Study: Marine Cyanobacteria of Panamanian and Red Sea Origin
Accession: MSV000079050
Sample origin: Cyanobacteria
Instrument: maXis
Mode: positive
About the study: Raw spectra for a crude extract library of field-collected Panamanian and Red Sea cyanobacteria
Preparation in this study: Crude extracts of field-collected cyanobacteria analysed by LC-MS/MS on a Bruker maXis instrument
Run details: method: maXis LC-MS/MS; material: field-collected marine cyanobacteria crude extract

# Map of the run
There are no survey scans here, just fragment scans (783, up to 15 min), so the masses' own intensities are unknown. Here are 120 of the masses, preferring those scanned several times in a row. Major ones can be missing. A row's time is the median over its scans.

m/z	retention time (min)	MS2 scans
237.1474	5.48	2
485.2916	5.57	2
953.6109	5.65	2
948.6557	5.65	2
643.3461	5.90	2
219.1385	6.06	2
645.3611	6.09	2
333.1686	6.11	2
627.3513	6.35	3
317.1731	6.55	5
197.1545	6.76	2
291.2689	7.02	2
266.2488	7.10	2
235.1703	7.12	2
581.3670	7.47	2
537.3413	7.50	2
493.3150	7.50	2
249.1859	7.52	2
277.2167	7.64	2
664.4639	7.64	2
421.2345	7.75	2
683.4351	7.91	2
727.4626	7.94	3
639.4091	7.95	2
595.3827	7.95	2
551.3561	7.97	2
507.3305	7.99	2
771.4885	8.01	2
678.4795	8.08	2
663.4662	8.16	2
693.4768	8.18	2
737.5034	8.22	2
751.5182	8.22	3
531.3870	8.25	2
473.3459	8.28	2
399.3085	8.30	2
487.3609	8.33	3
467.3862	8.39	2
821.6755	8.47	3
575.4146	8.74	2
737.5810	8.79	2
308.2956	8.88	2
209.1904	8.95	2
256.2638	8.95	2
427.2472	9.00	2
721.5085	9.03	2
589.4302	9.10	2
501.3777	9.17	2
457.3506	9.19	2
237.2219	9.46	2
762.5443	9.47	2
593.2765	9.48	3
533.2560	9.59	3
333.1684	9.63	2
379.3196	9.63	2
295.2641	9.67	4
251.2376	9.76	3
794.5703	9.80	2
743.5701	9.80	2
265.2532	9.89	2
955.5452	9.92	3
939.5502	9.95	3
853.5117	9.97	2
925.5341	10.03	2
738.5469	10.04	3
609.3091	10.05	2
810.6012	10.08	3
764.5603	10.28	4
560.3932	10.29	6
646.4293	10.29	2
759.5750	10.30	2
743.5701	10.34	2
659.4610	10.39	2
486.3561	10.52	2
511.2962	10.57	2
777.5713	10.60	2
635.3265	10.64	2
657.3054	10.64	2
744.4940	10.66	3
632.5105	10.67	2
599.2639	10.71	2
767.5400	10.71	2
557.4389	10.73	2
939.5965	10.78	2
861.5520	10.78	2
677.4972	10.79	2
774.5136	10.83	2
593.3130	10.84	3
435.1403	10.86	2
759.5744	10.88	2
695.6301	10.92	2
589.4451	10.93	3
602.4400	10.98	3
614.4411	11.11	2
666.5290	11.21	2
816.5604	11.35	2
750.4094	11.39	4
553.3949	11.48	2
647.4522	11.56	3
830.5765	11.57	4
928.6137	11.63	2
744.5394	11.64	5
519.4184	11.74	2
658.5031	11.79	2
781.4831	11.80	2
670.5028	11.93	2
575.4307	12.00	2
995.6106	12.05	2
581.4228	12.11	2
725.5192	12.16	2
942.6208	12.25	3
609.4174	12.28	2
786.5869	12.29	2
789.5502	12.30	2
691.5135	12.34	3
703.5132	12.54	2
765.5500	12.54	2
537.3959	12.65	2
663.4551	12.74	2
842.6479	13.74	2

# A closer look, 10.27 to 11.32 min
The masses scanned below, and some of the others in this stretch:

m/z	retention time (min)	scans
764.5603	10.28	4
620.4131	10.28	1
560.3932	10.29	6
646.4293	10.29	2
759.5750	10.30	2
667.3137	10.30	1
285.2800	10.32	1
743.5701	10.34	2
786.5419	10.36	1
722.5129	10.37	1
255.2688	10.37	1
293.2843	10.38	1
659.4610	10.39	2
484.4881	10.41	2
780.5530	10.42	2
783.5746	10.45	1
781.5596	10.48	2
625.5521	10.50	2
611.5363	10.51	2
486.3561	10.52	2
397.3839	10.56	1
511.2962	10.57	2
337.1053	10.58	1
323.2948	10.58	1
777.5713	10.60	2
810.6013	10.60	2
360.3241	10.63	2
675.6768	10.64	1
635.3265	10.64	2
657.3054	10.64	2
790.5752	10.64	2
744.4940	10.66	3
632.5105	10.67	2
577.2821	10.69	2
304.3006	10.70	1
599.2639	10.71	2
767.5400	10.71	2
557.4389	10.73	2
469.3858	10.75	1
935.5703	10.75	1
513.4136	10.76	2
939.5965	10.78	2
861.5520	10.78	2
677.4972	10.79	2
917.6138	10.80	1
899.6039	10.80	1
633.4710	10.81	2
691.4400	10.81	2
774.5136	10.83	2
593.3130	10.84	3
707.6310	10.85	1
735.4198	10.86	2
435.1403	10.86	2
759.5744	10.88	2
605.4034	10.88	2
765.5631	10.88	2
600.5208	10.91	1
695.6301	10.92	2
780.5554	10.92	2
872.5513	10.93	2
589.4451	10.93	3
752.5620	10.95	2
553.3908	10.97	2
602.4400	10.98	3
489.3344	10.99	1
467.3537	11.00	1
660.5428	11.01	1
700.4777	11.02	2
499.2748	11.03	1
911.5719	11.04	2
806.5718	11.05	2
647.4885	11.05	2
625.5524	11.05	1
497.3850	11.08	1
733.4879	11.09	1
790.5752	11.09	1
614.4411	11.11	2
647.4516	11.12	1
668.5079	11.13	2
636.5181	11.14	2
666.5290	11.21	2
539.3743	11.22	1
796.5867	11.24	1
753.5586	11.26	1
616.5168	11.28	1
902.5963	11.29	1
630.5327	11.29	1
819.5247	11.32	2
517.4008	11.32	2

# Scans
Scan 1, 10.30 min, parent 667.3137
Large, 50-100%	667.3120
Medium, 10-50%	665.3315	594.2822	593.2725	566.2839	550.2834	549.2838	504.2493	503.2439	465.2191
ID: Ion formula probably C38H43N4O7+. This spectrum alone may not be enough to confirm it.
Peaks:
  m/z 550.2834 C32H40NO7+
  m/z 593.2725 C35H37N4O5+ (C3H6O2 lost)
  m/z 594.2822 C37H40NO6+ (CH3N3O lost)
  m/z 667.3120 C38H43N4O7+ (precursor)

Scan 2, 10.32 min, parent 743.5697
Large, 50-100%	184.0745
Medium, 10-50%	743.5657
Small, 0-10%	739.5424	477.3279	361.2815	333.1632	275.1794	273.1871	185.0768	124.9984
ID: A weak lead: SM 36:3;O3, C41H79N2O7P, [M+H]+.
Peaks:
  m/z 273.1871 C18H25O2+
  m/z 743.5657 C41H80N2O7P+ (precursor)

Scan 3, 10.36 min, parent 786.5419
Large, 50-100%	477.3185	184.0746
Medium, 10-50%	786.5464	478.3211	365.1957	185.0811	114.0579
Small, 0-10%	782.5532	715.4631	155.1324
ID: Ion formula probably C44H78NNaO7P+. Another ion of the same compound would help confirm this.
Peaks:
  m/z 185.0811 C9H13O4+
  m/z 715.4631 C40H69NaO7P+ (C4H9N lost)
  m/z 786.5464 C44H78NNaO7P+ (precursor)

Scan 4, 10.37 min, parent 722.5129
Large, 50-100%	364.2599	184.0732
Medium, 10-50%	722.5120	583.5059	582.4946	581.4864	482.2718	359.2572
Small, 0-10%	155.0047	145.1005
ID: Ion formula C41H73NO7P+; adduct and structure open.
Peaks:
  m/z 145.1005 C11H13+
  m/z 184.0732 C5H15NO4P+
  m/z 359.2572 C23H35O3+
  m/z 482.2718 C25H41NO6P+
  m/z 722.5120 C41H73NO7P+ (precursor)

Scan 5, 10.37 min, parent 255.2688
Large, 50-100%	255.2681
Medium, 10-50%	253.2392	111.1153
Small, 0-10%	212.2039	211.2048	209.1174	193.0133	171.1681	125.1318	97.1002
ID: Ion formula probably C17H35O+.
Peaks:
  m/z 97.1002 C7H13+
  m/z 111.1153 C8H15+
  m/z 125.1318 C9H17+
  m/z 211.2048 C14H27O+ (C3H8 lost)
  m/z 255.2681 C17H35O+ (precursor)

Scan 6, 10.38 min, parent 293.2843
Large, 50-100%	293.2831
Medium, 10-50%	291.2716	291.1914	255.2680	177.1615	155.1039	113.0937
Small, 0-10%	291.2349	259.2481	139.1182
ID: Ion formula probably C20H37O+. Another ion of the same compound would help confirm this.

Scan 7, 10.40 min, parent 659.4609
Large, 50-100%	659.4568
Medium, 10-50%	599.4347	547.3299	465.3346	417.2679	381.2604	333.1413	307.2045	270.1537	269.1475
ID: Ion formula probably C36H64N2NaO7+. This spectrum alone may not be enough to confirm it.
Peaks:
  m/z 270.1537 C10H24NO7+
  m/z 547.3299 C28H48N2NaO7+
  m/z 599.4347 C34H60N2NaO5+ (C2H4O2 lost)
  m/z 659.4568 C36H64N2NaO7+ (precursor)

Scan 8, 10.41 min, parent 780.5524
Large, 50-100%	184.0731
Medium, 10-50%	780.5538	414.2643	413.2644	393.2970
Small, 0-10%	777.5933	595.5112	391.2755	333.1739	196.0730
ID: Likely formula C44H78NO8P ([M+H]+, ion C44H79NO8P+).
Peaks:
  m/z 184.0731 C5H15NO4P+
  m/z 196.0730 C6H15NO4P+
  m/z 393.2970 C24H41O4+
  m/z 780.5538 C44H79NO8P+ (precursor)

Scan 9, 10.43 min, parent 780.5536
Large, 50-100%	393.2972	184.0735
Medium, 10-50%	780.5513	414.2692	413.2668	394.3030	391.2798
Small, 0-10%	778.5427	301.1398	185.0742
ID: Likely formula C44H78NO8P ([M+H]+, ion C44H79NO8P+). Likely class: Glycerophospholipids.
Peaks:
  m/z 184.0735 C5H15NO4P+
  m/z 301.1398 C11H26O7P+
  m/z 393.2972 C24H41O4+
  m/z 780.5513 C44H79NO8P+ (precursor)

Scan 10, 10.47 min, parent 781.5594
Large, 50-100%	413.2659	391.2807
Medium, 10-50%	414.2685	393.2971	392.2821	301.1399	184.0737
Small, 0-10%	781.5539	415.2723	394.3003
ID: Ion formula probably C44H79NO8P+. The selected precursor is its M+1 isotope peak.

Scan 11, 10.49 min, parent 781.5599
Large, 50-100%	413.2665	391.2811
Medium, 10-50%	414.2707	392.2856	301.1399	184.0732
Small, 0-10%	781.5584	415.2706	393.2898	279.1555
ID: Ion formula probably C44H79NO8P+. The selected precursor is its M+1 isotope peak.

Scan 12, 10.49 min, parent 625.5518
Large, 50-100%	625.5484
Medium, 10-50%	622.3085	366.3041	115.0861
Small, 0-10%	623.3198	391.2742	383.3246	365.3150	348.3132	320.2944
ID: Ion formula probably C37H73N2O5+. Likely class: Carboxylic acids and derivatives.
Peaks:
  m/z 115.0861 C5H11N2O+
  m/z 320.2944 C21H38NO+
  m/z 348.3132 C19H42NO4+
  m/z 365.3150 C22H41N2O2+
  m/z 366.3041 C22H40NO3+
  m/z 383.3246 C22H43N2O3+
  m/z 625.5484 C37H73N2O5+ (precursor)
Candidates for C37H72N2O5 [M+H]+, with the chance of each:
  18% Ornithine-containing lipid, CC(C)CCCCCCCCCCCC(=O)OC(CCCCCCCCCCCC(C)C)CC(=O)NC(CCCN)C(=O)O
  5% NAOrn 15:0/17:0, CCCCCCCCCCCCCCC(=O)OC(CCCCCCCC)CCCCCCCC(=O)NC(CCCN)C(=O)O
  5% 5-amino-2-(9-tridecanoyloxynonadecanoylamino)pentanoic acid, CCCCCCCCCCCCC(=O)OC(CCCCCCCCCC)CCCCCCCC(=O)NC(CCCN)C(=O)O
  4% 5-amino-2-(9-dodecanoyloxyicosanoylamino)pentanoic acid, CCCCCCCCCCCC(=O)OC(CCCCCCCCCCC)CCCCCCCC(=O)NC(CCCN)C(=O)O
  3% CCCCCCCCCCCCCC(=O)OC(CCCCCCCCC)CCCCCCCC(=O)NC(CCCN)C(=O)O
  65% other

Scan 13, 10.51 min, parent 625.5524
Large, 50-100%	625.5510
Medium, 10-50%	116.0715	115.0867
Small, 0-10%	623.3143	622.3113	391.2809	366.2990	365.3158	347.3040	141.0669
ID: Likely formula C37H72N2O5 ([M+H]+, ion C37H73N2O5+).
Peaks:
  m/z 115.0867 C5H11N2O+
  m/z 116.0715 C5H10NO2+
  m/z 141.0669 C6H9N2O2+
  m/z 365.3158 C22H41N2O2+
  m/z 366.2990 C22H40NO3+
  m/z 625.5510 C37H73N2O5+ (precursor)
Candidates for C37H72N2O5 [M+H]+, with the chance of each:
  20% Ornithine-containing lipid, CC(C)CCCCCCCCCCCC(=O)OC(CCCCCCCCCCCC(C)C)CC(=O)NC(CCCN)C(=O)O
  7% NAOrn 15:0/17:0, CCCCCCCCCCCCCCC(=O)OC(CCCCCCCC)CCCCCCCC(=O)NC(CCCN)C(=O)O
  5% 5-amino-2-(9-undecanoyloxyhenicosanoylamino)pentanoic acid, CCCCCCCCCCCCC(CCCCCCCC(=O)NC(CCCN)C(=O)O)OC(=O)CCCCCCCCCC
  5% 5-amino-2-(9-decanoyloxydocosanoylamino)pentanoic acid, CCCCCCCCCCCCCC(CCCCCCCC(=O)NC(CCCN)C(=O)O)OC(=O)CCCCCCCCC
  63% other

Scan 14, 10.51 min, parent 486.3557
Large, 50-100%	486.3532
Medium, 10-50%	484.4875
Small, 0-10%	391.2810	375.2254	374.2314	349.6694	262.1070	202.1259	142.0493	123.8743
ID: Ion formula probably C28H49NNaO4+. Another ion of the same compound would help confirm this.

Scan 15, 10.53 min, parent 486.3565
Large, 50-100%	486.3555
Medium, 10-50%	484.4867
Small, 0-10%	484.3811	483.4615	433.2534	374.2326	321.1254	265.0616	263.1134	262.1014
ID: Ion formula probably C28H49NNaO4+. Another ion of the same compound would help confirm this.

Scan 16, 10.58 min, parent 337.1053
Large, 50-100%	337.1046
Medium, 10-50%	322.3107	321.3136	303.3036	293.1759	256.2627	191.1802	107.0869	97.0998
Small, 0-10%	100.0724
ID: Ion formula probably C18H18NaO5+. This spectrum alone may not be enough to confirm it.

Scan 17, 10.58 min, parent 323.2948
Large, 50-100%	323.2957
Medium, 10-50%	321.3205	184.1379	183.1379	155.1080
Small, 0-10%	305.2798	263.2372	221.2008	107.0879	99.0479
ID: Likely formula C21H38O2 ([M+H]+, ion C21H39O2+).
Peaks:
  m/z 155.1080 C9H15O2+
  m/z 183.1379 C11H19O2+
  m/z 263.2372 C18H31O+ (C3H8O lost)
  m/z 323.2957 C21H39O2+ (precursor)
Candidates for C21H38O2 [M+H]+, with the chance of each:
  11% 3-Hexadecyl-5-methylfuran-2(5H)-one, CCCCCCCCCCCCCCCCC1=CC(C)OC1=O
  9% decyl undec-10-ynoate, C#CCCCCCCCCC(=O)OCCCCCCCCCC
  80% other

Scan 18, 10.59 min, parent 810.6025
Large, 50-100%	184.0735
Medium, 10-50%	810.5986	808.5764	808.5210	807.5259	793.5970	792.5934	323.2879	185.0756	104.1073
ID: Likely formula C46H84NO8P ([M+H]+, ion C46H85NO8P+). Likely class: Glycerophospholipids.
Peaks:
  m/z 104.1073 C5H14NO+
  m/z 184.0735 C5H15NO4P+
  m/z 792.5934 C46H83NO7P+ (H2O lost)
  m/z 810.5986 C46H85NO8P+ (precursor)

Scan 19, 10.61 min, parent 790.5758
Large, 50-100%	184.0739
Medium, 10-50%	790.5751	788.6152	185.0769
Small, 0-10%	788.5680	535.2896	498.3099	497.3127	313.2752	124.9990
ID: Likely the lipid PC O-38:7 (C46H80NO7P, [M+H]+).
Peaks:
  m/z 124.9990 C2H6O4P+
  m/z 313.2752 C19H37O3+
  m/z 790.5751 C46H81NO7P+ (precursor)

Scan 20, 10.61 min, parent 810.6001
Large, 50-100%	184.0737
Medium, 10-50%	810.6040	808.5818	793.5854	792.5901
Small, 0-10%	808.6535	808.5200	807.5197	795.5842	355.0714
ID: Likely the lipid PC 38:4 (C46H84NO8P, [M+H]+).
Peaks:
  m/z 792.5901 C46H83NO7P+ (H2O lost)
  m/z 810.6040 C46H85NO8P+ (precursor)

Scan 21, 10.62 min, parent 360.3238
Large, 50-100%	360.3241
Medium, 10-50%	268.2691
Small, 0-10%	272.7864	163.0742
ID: Ion formula C22H43NNaO+; adduct and structure open. Another ion of the same compound would help confirm this.

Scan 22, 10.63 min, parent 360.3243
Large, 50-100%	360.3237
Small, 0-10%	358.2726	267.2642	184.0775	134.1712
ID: Ion formula probably C24H42NO+. This scan alone may not settle the call.

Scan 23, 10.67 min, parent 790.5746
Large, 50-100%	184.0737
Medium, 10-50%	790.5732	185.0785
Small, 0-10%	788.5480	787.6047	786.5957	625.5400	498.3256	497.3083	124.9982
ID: Lipid PC O-38:7 (C46H80NO7P, [M+H]+); chains and positions are not fixed.
Peaks:
  m/z 124.9982 C2H6O4P+
  m/z 497.3083 C27H46O6P+
  m/z 790.5732 C46H81NO7P+ (precursor)

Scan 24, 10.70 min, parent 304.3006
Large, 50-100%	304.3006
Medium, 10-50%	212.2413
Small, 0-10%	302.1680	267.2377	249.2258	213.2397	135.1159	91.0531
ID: Ion formula C21H38N+; adduct and structure open.

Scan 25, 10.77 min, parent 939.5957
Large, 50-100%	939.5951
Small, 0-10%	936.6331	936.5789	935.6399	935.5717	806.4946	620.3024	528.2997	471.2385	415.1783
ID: [M+Na]+ of C56H84O10; a weak lead is CC(C)(C)c1cc(CCC(=O)OCC(CO)(COC(=O)CCc2cc(C(C)(C)C)c(O)c(C(C)(C)C)c2)COC(=O)CCc2cc(C(C)(C)C)c(O)c(C(C)(C)C)c2)cc(C(C)(C)C)c1O or something close to it. This scan alone may not settle the call.
Peaks:
  m/z 415.1783 C23H27O7+
  m/z 939.5951 C56H84NaO10+ (precursor)
Candidates for C56H84O10 [M+Na]+, with the chance of each:
  31% CC(C)(C)c1cc(CCC(=O)OCC(CO)(COC(=O)CCc2cc(C(C)(C)C)c(O)c(C(C)(C)C)c2)COC(=O)CCc2cc(C(C)(C)C)c(O)c(C(C)(C)C)c2)cc(C(C)(C)C)c1O
  5% COCC(COC(=O)CCc1cc(C(C)C)c(O)c(C(C)(C)C)c1)(COC(=O)CCc1cc(C(C)(C)C)c(O)c(C(C)(C)C)c1)COC(=O)CCc1cc(C(C)(C)C)c(O)c(C(C)(C)C)c1
  64% other

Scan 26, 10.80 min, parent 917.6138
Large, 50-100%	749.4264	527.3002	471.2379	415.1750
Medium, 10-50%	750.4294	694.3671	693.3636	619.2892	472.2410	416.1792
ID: Elutes with scan 25, and the two masses fit one molecule, C56H84O10, as [M+Na]+ there and [M+H]+ here. [M+H]+ of C56H84O10; best candidate, uncertain: CC(C)(C)c1cc(CCC(=O)OCC(CO)(COC(=O)CCc2cc(C(C)(C)C)c(O)c(C(C)(C)C)c2)COC(=O)CCc2cc(C(C)(C)C)c(O)c(C(C)(C)C)c2)cc(C(C)(C)C)c1O.
Peaks:
  m/z 415.1750 C23H27O7+
  m/z 471.2379 C27H35O7+
  m/z 527.3002 C31H43O7+
  m/z 619.2892 C36H43O9+
  m/z 693.3636 C40H53O10+
  m/z 749.4264 C44H61O10+
Candidates for C56H84O10 [M+H]+, with the chance of each:
  66% CC(C)(C)c1cc(CCC(=O)OCC(CO)(COC(=O)CCc2cc(C(C)(C)C)c(O)c(C(C)(C)C)c2)COC(=O)CCc2cc(C(C)(C)C)c(O)c(C(C)(C)C)c2)cc(C(C)(C)C)c1O
  34% other

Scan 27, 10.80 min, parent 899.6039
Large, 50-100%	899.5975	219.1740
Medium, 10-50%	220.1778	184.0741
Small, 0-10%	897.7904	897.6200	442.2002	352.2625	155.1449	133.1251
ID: Ion formula probably C56H83O9+.
Peaks:
  m/z 155.1449 C10H19O+
  m/z 219.1740 C15H23O+
  m/z 899.5975 C56H83O9+ (precursor)
Candidates for C56H84O10 [M+H-H2O]+, with the chance of each:
  31% CC(C)(C)c1cc(CCC(=O)OCC(CO)(COC(=O)CCc2cc(C(C)(C)C)c(O)c(C(C)(C)C)c2)COC(=O)CCc2cc(C(C)(C)C)c(O)c(C(C)(C)C)c2)cc(C(C)(C)C)c1O
  69% other

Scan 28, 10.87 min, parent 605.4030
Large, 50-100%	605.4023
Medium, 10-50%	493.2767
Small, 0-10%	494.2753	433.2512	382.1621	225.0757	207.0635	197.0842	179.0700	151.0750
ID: Likely formula C33H58O8 ([M+Na]+, ion C33H58NaO8+). This scan alone may not settle the call.
Peaks:
  m/z 151.0750 C9H11O2+
  m/z 433.2512 C23H38NaO6+
  m/z 493.2767 C25H42NaO8+
  m/z 605.4023 C33H58NaO8+ (precursor)

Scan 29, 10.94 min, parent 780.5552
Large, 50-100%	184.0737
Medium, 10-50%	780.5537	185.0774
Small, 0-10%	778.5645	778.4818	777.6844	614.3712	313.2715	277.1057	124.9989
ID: Likely the lipid PC 36:5 (C44H78NO8P, [M+H]+).
Peaks:
  m/z 124.9989 C2H6O4P+
  m/z 313.2715 C19H37O3+
  m/z 780.5537 C44H79NO8P+ (precursor)

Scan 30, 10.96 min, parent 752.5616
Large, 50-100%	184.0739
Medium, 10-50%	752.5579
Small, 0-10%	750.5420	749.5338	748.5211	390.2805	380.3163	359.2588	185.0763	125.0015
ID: Ion formula probably C43H79NO7P+.
Peaks:
  m/z 125.0015 C2H6O4P+
  m/z 359.2588 C23H35O3+
  m/z 380.3163 C23H42NO3+
  m/z 752.5579 C43H79NO7P+ (precursor)

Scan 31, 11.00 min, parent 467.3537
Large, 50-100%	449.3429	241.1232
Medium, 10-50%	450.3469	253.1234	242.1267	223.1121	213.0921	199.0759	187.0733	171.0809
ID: Ion formula probably C31H47O3+.
Peaks:
  m/z 171.0809 C12H11O+
  m/z 187.0733 C12H11O2+
  m/z 199.0759 C13H11O2+
  m/z 213.0921 C14H13O2+
  m/z 223.1121 C16H15O+
  m/z 241.1232 C16H17O2+
  m/z 253.1234 C17H17O2+
  m/z 449.3429 C31H45O2+ (H2O lost)
Candidates for C31H46O3 [M+H]+, with the chance of each:
  7% omega-hydroxyphylloquinone, CC(=CCC1=C(C)C(=O)c2ccccc2C1=O)CCCC(C)CCCC(C)CCCC(C)CO
  6% CC(=CCC1=C(C)C(=O)c2ccccc2C1=O)CC(O)CC(C)CCCC(C)CCCC(C)C
  87% other

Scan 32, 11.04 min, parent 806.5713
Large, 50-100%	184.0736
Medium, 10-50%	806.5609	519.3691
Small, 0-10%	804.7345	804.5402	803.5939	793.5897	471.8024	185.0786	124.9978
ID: Likely the lipid PC 38:6 (C46H80NO8P, [M+H]+).

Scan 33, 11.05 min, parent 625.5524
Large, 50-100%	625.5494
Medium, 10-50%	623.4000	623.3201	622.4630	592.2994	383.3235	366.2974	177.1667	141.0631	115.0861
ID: Ion formula probably C37H73N2O5+.

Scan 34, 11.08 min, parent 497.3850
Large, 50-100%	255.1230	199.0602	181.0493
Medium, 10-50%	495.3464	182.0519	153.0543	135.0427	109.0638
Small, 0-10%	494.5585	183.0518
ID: Likely formula C29H52O6 ([M+H]+, ion C29H53O6+).
Peaks:
  m/z 109.0638 C7H9O+
  m/z 135.0427 C8H7O2+
  m/z 153.0543 C8H9O3+
  m/z 181.0493 C9H9O4+
  m/z 199.0602 C9H11O5+
  m/z 255.1230 C13H19O5+

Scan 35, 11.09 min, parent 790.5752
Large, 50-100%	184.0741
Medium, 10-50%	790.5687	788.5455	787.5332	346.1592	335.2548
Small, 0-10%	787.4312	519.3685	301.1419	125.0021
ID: Likely the lipid PC O-38:7 (C46H80NO7P, [M+H]+).
Peaks:
  m/z 335.2548 C21H35O3+
  m/z 790.5687 C46H81NO7P+ (precursor)

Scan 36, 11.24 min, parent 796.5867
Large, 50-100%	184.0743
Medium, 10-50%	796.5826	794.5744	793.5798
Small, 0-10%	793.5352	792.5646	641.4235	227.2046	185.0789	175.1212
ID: Ion formula probably C45H83NO8P+.
Peaks:
  m/z 641.4235 C35H62O8P+
  m/z 796.5826 C45H83NO8P+ (precursor)

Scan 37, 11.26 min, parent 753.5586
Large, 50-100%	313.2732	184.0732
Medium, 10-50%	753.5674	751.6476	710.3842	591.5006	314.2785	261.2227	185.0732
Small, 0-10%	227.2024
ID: A weak lead: SM 37:5;O3, C42H77N2O7P, [M+H]+.
Peaks:
  m/z 184.0732 C5H15NO4P+
  m/z 227.2024 C14H27O2+
  m/z 261.2227 C18H29O+

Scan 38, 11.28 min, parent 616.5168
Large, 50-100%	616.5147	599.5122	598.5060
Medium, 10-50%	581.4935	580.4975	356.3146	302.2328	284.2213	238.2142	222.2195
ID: Ion formula probably C35H70NO7+.
Peaks:
  m/z 222.2195 C15H28N+
  m/z 238.2142 C15H28NO+
  m/z 284.2213 C16H30NO3+
  m/z 302.2328 C16H32NO4+
  m/z 356.3146 C21H42NO3+
  m/z 580.4975 C35H66NO5+ (2 H2O lost)
  m/z 598.5060 C35H68NO6+ (H2O lost)
  m/z 616.5147 C35H70NO7+ (precursor)

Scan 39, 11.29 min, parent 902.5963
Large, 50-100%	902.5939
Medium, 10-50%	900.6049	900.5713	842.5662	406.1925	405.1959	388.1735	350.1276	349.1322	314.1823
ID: Ion formula probably C56H77N4O6+. The selected precursor is its M+1 isotope peak.

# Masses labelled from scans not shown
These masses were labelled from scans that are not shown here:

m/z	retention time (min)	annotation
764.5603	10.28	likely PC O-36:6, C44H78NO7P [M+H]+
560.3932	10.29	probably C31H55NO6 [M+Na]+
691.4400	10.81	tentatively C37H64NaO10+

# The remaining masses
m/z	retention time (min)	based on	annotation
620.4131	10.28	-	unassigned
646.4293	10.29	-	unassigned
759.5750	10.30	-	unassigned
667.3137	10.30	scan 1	tentatively C38H43N4O7+
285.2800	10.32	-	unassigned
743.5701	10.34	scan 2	tentatively SM 36:3;O3, C41H79N2O7P [M+H]+
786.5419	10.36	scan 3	tentatively C44H78NNaO7P+
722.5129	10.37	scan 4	C41H73NO7P+
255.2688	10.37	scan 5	tentatively C17H35O+
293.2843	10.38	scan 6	tentatively C20H37O+
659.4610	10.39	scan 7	tentatively C36H64N2NaO7+
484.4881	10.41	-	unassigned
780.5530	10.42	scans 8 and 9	probably C44H78NO8P [M+H]+
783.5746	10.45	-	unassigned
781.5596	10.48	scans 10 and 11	perhaps an isotope peak of C44H79NO8P+
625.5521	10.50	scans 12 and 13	probably C37H72N2O5 [M+H]+
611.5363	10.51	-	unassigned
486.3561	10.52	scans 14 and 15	tentatively C28H49NNaO4+
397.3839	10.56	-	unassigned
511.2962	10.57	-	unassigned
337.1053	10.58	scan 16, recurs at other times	tentatively C18H18NaO5+ (perhaps background, or a peak's tail)
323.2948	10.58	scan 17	probably C21H38O2 [M+H]+
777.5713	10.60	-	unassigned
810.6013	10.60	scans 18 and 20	likely PC 38:4, C46H84NO8P [M+H]+
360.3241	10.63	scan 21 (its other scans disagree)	probably C22H43NNaO+
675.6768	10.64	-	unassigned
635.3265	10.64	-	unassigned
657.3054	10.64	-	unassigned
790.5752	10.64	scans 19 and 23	likely PC O-38:7, C46H80NO7P [M+H]+
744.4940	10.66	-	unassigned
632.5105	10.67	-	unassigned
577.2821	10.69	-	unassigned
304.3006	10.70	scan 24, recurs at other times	probably C21H38N+ (perhaps background, or a peak's tail)
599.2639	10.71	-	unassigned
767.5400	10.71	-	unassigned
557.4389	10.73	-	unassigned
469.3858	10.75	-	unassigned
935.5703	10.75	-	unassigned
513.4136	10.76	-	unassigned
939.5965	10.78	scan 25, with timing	probably [M+Na]+ of the molecule that gives 917.6138 (C56H84O10), usually a lab contaminant
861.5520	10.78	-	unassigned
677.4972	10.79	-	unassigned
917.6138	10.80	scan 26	tentatively CC(C)(C)c1cc(CCC(=O)OCC(CO)(COC(=O)CCc2cc(C(C)(C)C)c(O)c(C(C)(C)C)c2)COC(=O)CCc2cc(C(C)(C)C)c(O)c(C(C)(C)C)c2)cc(C(C)(C)C)c1O, C56H84O10 [M+H]+, usually a lab contaminant
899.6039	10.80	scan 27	tentatively C56H83O9+
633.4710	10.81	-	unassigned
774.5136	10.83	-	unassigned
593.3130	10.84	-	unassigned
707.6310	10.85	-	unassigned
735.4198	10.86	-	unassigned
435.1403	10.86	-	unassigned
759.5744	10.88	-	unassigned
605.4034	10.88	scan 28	probably C33H58O8 [M+Na]+
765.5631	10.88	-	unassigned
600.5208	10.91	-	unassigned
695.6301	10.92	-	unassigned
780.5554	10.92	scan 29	likely PC 36:5, C44H78NO8P [M+H]+
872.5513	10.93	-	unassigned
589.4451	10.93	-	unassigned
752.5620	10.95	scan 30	tentatively C43H79NO7P+
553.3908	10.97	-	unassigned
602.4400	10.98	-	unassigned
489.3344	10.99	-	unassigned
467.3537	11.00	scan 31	tentatively C31H47O3+
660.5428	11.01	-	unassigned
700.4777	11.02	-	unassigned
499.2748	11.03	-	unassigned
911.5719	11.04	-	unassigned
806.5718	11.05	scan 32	likely PC 38:6, C46H80NO8P [M+H]+
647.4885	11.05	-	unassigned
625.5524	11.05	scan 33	tentatively C37H73N2O5+
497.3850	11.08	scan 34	probably C29H52O6 [M+H]+
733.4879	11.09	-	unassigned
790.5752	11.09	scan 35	likely PC O-38:7, C46H80NO7P [M+H]+
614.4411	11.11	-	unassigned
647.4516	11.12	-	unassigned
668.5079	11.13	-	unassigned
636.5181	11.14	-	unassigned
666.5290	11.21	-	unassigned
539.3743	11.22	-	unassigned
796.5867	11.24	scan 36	tentatively C45H83NO8P+
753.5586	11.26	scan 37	tentatively SM 37:5;O3, C42H77N2O7P [M+H]+
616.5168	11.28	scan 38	tentatively C35H70NO7+
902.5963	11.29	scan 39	perhaps an isotope peak of C56H77N4O6+
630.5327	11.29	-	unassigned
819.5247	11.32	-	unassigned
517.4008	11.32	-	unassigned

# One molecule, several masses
- At 10.80 min, 2 masses probably come from one molecule, tentatively CC(C)(C)c1cc(CCC(=O)OCC(CO)(COC(=O)CCc2cc(C(C)(C)C)c(O)c(C(C)(C)C)c2)COC(=O)CCc2cc(C(C)(C)C)c(O)c(C(C)(C)C)c2)cc(C(C)(C)C)c1O (C56H84O10), usually a lab contaminant: 917.6138 [M+H]+ and 939.5965 [M+Na]+.